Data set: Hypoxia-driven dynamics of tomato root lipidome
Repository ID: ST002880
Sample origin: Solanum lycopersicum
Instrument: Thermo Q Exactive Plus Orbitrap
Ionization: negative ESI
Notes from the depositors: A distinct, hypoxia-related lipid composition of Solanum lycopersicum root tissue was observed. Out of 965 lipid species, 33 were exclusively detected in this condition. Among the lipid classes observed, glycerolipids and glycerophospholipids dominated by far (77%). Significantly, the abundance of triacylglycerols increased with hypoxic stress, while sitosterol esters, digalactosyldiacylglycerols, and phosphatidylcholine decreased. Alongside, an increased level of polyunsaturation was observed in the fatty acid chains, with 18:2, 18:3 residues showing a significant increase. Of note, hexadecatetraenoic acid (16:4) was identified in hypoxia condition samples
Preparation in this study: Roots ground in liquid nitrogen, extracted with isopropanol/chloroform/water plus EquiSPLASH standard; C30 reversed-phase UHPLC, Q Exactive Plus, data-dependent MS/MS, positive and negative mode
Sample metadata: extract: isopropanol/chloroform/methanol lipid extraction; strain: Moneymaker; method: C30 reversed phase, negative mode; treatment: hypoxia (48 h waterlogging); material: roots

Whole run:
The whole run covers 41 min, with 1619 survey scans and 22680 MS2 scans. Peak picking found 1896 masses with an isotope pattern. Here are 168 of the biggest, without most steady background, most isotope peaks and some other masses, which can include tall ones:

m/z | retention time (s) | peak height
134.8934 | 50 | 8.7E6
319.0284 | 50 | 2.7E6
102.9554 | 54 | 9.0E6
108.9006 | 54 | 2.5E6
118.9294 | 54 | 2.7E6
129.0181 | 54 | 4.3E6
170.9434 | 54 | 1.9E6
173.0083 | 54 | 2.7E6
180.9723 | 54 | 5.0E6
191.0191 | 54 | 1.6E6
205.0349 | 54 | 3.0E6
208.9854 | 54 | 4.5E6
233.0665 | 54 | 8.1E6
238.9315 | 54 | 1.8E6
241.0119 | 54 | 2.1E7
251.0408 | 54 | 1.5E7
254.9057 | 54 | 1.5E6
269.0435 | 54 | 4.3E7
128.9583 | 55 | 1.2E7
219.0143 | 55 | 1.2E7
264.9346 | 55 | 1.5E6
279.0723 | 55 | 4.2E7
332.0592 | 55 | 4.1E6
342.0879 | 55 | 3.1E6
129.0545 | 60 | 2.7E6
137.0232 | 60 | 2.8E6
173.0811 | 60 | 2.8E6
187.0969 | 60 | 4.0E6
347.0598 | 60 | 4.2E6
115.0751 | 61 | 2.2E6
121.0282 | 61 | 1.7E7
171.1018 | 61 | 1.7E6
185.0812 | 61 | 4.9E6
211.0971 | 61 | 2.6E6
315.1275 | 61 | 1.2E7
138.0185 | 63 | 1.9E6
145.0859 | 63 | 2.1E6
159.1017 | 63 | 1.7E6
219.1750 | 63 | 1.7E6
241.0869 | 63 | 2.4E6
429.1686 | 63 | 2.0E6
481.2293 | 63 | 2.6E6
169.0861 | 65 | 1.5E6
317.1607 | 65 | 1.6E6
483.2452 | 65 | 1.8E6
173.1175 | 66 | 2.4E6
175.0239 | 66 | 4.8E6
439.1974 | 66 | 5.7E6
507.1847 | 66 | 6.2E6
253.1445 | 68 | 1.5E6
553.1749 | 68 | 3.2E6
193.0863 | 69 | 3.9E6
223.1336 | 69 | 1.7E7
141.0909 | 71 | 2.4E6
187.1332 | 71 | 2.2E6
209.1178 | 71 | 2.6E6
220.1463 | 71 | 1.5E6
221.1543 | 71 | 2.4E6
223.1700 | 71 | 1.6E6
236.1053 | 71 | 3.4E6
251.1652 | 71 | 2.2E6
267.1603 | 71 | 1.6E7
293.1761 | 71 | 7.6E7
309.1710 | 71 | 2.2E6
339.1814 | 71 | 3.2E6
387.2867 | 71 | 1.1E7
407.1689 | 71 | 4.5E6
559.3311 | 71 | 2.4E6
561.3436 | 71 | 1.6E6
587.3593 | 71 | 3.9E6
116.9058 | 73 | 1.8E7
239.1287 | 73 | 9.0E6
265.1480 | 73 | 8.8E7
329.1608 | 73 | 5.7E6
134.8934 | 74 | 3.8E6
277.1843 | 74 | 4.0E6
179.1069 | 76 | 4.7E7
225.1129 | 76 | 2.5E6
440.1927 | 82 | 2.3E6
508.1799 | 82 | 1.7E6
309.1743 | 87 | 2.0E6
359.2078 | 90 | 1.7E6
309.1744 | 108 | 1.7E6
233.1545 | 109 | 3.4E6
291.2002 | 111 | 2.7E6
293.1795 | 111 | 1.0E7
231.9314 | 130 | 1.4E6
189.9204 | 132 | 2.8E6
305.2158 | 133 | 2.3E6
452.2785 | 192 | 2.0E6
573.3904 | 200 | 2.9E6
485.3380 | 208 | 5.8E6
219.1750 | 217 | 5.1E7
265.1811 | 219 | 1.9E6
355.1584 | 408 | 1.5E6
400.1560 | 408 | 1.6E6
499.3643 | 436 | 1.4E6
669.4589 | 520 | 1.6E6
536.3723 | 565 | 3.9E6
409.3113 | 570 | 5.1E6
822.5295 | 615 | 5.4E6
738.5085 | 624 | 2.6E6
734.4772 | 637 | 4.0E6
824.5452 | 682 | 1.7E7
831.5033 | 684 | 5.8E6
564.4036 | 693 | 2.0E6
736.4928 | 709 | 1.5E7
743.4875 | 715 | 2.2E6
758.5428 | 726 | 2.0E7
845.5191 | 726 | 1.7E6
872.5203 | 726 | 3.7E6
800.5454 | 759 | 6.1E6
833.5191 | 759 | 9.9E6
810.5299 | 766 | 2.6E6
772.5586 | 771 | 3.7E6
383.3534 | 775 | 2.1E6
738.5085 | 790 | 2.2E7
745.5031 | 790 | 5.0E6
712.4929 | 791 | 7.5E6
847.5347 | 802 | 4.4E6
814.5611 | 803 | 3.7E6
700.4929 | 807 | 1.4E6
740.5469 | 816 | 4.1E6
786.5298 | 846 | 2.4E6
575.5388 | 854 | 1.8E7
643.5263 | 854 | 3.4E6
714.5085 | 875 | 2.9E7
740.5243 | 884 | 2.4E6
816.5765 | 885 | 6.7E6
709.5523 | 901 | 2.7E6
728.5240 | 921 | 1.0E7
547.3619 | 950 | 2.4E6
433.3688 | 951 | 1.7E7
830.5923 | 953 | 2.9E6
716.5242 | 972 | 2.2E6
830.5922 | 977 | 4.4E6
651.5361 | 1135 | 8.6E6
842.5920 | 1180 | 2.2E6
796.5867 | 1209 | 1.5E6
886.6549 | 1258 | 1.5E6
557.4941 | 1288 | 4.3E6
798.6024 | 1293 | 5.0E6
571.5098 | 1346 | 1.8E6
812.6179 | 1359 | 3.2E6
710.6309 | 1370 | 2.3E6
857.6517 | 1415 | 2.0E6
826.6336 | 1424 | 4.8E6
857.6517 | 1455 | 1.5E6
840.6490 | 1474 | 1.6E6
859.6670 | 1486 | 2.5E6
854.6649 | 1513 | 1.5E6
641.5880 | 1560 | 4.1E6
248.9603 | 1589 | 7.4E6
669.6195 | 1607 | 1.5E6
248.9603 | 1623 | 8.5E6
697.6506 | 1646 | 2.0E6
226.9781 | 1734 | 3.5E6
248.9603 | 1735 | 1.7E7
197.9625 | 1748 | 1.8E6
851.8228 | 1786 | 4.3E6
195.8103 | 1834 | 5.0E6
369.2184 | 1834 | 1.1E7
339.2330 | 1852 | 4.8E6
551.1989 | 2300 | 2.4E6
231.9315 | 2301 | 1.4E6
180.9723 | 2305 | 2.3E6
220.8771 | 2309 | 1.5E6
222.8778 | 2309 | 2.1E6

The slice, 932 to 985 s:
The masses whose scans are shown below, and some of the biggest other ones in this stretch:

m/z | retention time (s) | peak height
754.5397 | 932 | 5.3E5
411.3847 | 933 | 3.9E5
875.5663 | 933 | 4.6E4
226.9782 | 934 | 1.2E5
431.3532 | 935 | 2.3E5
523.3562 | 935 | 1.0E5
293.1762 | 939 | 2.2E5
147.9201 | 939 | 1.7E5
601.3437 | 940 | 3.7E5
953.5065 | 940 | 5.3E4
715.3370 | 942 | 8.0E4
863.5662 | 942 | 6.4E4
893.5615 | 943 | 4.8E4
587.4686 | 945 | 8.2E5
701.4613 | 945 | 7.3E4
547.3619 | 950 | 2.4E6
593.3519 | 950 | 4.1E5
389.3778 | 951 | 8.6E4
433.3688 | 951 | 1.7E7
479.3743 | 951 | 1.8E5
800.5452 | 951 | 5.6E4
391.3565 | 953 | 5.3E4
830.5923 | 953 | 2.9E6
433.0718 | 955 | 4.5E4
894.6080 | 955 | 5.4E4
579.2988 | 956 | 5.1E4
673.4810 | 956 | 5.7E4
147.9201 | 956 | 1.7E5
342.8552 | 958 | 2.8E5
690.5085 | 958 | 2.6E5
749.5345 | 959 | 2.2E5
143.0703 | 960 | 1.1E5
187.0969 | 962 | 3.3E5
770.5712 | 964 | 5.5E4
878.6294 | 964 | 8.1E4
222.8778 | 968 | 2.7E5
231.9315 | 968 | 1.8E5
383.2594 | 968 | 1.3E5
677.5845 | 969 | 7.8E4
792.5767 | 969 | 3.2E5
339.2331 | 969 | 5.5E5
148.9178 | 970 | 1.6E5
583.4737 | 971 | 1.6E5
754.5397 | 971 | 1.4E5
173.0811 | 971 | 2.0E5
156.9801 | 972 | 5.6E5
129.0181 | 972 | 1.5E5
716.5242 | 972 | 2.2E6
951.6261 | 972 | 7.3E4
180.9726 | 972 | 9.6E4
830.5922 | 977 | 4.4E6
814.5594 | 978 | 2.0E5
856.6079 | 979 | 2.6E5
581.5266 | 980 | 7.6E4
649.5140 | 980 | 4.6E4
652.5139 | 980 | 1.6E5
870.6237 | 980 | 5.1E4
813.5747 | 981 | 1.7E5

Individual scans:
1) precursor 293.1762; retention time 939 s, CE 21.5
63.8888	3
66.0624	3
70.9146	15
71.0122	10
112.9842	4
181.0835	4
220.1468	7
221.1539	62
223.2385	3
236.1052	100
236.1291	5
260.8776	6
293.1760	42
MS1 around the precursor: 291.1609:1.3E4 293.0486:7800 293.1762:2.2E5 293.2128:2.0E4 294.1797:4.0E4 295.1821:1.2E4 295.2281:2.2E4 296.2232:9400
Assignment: Ion formula C17H25O4-; adduct and structure open. A better scan would help confirm this. (p = 0.97).
Assigned peaks: 221.1539 = C14H21O2- (loss of C3H4O2); 236.1052 = C13H16O4-•; 293.1760 = C17H25O4- precursor

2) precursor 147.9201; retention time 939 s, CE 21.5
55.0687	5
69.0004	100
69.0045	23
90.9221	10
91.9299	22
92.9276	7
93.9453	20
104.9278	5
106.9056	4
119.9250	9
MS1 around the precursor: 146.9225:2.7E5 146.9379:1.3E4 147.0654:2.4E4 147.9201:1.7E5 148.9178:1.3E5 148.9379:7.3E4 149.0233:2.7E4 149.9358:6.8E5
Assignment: Reads as inorganic or metal-containing ion. A better scan would help confirm this. (p = 0.78)

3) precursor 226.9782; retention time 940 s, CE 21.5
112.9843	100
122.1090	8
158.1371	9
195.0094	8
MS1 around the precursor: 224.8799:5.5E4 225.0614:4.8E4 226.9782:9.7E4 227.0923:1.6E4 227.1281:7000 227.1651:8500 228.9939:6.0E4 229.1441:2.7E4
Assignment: Reads as inorganic or metal-containing ion. A better scan would help confirm this. (p = 0.78)

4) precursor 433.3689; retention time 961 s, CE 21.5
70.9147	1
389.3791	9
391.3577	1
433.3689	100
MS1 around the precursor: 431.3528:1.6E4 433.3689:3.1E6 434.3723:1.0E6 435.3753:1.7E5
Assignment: C28H49O3-; most likely C28H50O3 as [M-H]-. No structure assigned. (p = 0.76).
Assigned peaks: 389.3791 = C27H49O- (loss of CO2); 391.3577 = C26H47O2- (loss of C2H2O); 433.3689 = C28H49O3- precursor

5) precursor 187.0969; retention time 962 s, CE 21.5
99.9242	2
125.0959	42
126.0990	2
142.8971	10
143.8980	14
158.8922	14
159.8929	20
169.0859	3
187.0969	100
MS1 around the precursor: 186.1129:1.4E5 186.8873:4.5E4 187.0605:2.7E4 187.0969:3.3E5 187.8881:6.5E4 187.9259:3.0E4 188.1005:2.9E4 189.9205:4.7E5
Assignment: Reads as inorganic or metal-containing ion. A better scan would help confirm this. (p = 0.78)

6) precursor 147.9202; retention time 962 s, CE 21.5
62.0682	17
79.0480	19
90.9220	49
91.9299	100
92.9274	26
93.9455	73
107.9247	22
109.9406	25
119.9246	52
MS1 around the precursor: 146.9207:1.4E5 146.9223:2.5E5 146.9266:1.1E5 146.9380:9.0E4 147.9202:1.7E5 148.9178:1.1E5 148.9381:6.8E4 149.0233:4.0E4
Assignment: Reads as inorganic or metal-containing ion. (p = 0.80)

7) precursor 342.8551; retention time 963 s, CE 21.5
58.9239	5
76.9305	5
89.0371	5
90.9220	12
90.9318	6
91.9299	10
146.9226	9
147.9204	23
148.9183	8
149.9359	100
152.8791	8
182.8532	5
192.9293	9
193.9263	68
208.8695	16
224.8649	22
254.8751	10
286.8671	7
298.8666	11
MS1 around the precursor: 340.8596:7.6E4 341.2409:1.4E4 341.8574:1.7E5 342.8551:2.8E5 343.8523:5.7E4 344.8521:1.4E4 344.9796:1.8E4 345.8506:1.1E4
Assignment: Reads as inorganic or metal-containing ion. (p = 0.80)

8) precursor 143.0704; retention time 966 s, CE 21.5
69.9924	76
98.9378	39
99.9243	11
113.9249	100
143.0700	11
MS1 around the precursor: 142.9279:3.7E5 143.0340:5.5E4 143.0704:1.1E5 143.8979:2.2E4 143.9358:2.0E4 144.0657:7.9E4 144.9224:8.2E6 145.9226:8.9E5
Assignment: Reads as inorganic or metal-containing ion. A better scan would help confirm this. (p = 0.78) The spectrum may be mixed.

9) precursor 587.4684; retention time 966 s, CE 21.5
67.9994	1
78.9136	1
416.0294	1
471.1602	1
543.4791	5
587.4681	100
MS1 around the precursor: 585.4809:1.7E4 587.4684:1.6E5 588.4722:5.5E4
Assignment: Tentative composition C37H63O5-. (p = 0.71).
Assigned peaks: 543.4791 = C36H63O3- (loss of CO2); 587.4681 = C37H63O5- precursor

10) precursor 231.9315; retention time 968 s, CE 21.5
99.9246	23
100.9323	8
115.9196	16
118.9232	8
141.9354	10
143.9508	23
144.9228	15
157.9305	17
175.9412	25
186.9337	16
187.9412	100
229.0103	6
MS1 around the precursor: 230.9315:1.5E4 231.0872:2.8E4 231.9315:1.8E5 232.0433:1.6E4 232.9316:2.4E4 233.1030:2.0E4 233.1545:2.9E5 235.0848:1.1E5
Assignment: Reads as inorganic or metal-containing ion. (p = 0.80)

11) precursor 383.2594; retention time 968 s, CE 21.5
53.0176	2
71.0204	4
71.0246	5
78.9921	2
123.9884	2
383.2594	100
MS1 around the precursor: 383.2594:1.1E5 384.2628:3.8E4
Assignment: Tentative composition C25H35O3-. A better scan would help confirm this.

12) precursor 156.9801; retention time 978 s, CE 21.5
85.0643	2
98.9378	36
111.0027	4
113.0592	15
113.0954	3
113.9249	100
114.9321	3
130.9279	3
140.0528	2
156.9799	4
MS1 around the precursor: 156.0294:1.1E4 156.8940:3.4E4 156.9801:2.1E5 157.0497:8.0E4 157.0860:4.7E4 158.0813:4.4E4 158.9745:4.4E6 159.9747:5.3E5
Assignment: Reads as inorganic or metal-containing ion. (p = 0.80)

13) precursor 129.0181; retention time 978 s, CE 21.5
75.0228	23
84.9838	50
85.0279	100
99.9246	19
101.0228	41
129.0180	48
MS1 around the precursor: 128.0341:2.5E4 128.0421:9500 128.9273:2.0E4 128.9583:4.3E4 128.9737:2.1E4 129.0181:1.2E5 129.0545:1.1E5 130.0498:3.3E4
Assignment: Reads as inorganic or metal-containing ion. A better scan would help confirm this. (p = 0.78) The spectrum may be mixed.

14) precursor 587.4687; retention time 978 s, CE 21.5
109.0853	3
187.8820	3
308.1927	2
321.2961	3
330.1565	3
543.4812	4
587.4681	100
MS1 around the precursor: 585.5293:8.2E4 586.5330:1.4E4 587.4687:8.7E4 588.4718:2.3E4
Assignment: Tentative composition C37H63O5-. A better scan would help confirm this.

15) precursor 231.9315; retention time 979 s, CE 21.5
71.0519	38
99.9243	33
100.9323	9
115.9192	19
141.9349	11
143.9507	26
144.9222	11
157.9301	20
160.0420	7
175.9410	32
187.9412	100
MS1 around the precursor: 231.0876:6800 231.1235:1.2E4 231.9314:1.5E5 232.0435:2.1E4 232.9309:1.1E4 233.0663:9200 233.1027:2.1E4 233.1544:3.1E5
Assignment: Reads as inorganic or metal-containing ion. (p = 0.80)

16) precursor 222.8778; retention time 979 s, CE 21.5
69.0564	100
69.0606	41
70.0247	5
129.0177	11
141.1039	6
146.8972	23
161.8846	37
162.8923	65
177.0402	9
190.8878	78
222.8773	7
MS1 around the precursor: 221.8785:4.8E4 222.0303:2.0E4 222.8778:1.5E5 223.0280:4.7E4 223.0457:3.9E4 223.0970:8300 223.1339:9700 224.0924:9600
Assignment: Reads as inorganic or metal-containing ion. (p = 0.80)

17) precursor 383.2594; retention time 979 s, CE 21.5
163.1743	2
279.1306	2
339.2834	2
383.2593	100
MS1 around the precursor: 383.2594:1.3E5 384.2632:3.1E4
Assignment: Tentative composition C25H35O3-.

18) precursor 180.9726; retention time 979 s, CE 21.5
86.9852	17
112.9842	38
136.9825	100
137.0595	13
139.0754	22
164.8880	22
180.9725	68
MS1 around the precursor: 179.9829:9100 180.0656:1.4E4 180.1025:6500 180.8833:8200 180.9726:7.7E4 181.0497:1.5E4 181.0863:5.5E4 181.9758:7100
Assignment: Reads as inorganic or metal-containing ion. (p = 0.80) The spectrum may be mixed.

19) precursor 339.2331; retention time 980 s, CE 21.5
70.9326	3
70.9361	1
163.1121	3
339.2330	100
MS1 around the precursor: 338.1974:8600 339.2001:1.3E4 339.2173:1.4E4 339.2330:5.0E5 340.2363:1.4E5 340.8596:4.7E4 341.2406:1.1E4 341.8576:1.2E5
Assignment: Ion formula C23H31O2-; adduct and structure open. A better scan would help confirm this.

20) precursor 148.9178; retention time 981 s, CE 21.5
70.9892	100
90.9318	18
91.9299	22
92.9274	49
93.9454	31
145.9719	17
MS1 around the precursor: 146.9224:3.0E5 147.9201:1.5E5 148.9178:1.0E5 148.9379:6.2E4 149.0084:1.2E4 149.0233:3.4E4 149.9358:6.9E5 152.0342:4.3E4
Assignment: Reads as inorganic or metal-containing ion. A better scan would help confirm this. (p = 0.78) The spectrum may be mixed.

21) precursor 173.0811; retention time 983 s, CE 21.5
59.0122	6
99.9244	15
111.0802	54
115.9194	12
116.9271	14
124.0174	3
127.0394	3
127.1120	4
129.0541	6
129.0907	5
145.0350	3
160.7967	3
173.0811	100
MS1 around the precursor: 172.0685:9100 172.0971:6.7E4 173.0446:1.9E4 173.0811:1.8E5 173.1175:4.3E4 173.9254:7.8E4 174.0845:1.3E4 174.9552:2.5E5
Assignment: Reads as inorganic or metal-containing ion. A better scan would help confirm this. (p = 0.78)

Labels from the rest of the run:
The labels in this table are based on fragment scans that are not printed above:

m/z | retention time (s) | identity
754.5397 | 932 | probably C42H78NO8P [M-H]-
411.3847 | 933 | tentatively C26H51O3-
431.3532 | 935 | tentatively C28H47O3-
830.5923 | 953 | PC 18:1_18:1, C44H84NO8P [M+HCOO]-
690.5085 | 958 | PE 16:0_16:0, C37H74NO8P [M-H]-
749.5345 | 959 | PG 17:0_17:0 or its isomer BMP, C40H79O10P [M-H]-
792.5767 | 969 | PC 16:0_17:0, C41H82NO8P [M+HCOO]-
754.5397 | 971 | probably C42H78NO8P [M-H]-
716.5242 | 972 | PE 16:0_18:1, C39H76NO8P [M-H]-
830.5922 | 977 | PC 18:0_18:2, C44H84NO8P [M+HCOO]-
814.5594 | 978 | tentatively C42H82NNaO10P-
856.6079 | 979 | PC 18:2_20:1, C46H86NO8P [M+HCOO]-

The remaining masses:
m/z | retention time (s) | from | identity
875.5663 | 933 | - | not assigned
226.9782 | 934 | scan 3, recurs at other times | probably an inorganic or metal-containing ion (perhaps background, or a peak's tail)
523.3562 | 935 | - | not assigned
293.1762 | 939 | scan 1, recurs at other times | probably C17H25O4- (perhaps background, or a peak's tail)
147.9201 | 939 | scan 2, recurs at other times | probably an inorganic or metal-containing ion (perhaps background, or a peak's tail)
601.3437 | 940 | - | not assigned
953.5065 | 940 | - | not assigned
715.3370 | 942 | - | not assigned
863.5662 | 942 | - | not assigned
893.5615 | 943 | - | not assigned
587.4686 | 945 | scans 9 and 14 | tentatively C37H63O5-
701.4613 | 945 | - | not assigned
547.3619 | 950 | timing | probably [M+CF3COO]- of the molecule that gives 433.3688 (C28H50O3)
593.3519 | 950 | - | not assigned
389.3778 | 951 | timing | probably an in-source fragment of the molecule that gives 433.3688 (C28H50O3)
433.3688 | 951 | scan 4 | probably C28H50O3 [M-H]-
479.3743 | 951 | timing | probably [M+HCOO]- of the molecule that gives 433.3688 (C28H50O3)
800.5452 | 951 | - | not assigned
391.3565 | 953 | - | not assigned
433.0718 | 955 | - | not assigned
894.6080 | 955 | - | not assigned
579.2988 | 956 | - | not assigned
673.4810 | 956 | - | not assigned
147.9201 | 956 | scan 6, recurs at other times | probably an inorganic or metal-containing ion (perhaps background, or a peak's tail)
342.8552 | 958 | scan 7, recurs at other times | probably an inorganic or metal-containing ion (perhaps background, or a peak's tail)
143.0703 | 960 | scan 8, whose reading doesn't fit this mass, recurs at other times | not assigned (perhaps background, or a peak's tail)
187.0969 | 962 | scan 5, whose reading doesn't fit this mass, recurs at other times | not assigned (perhaps background, or a peak's tail)
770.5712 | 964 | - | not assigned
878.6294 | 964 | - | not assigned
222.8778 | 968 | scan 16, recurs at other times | probably an inorganic or metal-containing ion (perhaps background, or a peak's tail)
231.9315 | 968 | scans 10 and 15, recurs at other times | probably an inorganic or metal-containing ion (perhaps background, or a peak's tail)
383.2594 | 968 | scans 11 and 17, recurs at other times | tentatively C25H35O3- (perhaps background, or a peak's tail)
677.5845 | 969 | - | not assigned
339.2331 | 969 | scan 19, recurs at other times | probably C23H31O2- (perhaps background, or a peak's tail)
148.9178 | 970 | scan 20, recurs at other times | probably an inorganic or metal-containing ion (perhaps background, or a peak's tail)
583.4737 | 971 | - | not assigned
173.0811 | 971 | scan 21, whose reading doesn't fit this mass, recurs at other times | not assigned (perhaps background, or a peak's tail)
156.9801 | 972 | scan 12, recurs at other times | probably an inorganic or metal-containing ion (perhaps background, or a peak's tail)
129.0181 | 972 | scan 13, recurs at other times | probably an inorganic or metal-containing ion (perhaps background, or a peak's tail)
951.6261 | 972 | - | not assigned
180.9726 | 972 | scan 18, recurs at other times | probably an inorganic or metal-containing ion (perhaps background, or a peak's tail)
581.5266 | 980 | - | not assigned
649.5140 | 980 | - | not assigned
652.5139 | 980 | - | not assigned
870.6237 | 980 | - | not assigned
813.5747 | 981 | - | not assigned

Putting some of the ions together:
- At 951 s, 4 masses probably come from one molecule, C28H50O3: 433.3688 [M-H]-, 479.3743 [M+HCOO]-, 547.3619 [M+CF3COO]- and 389.3778 fragment.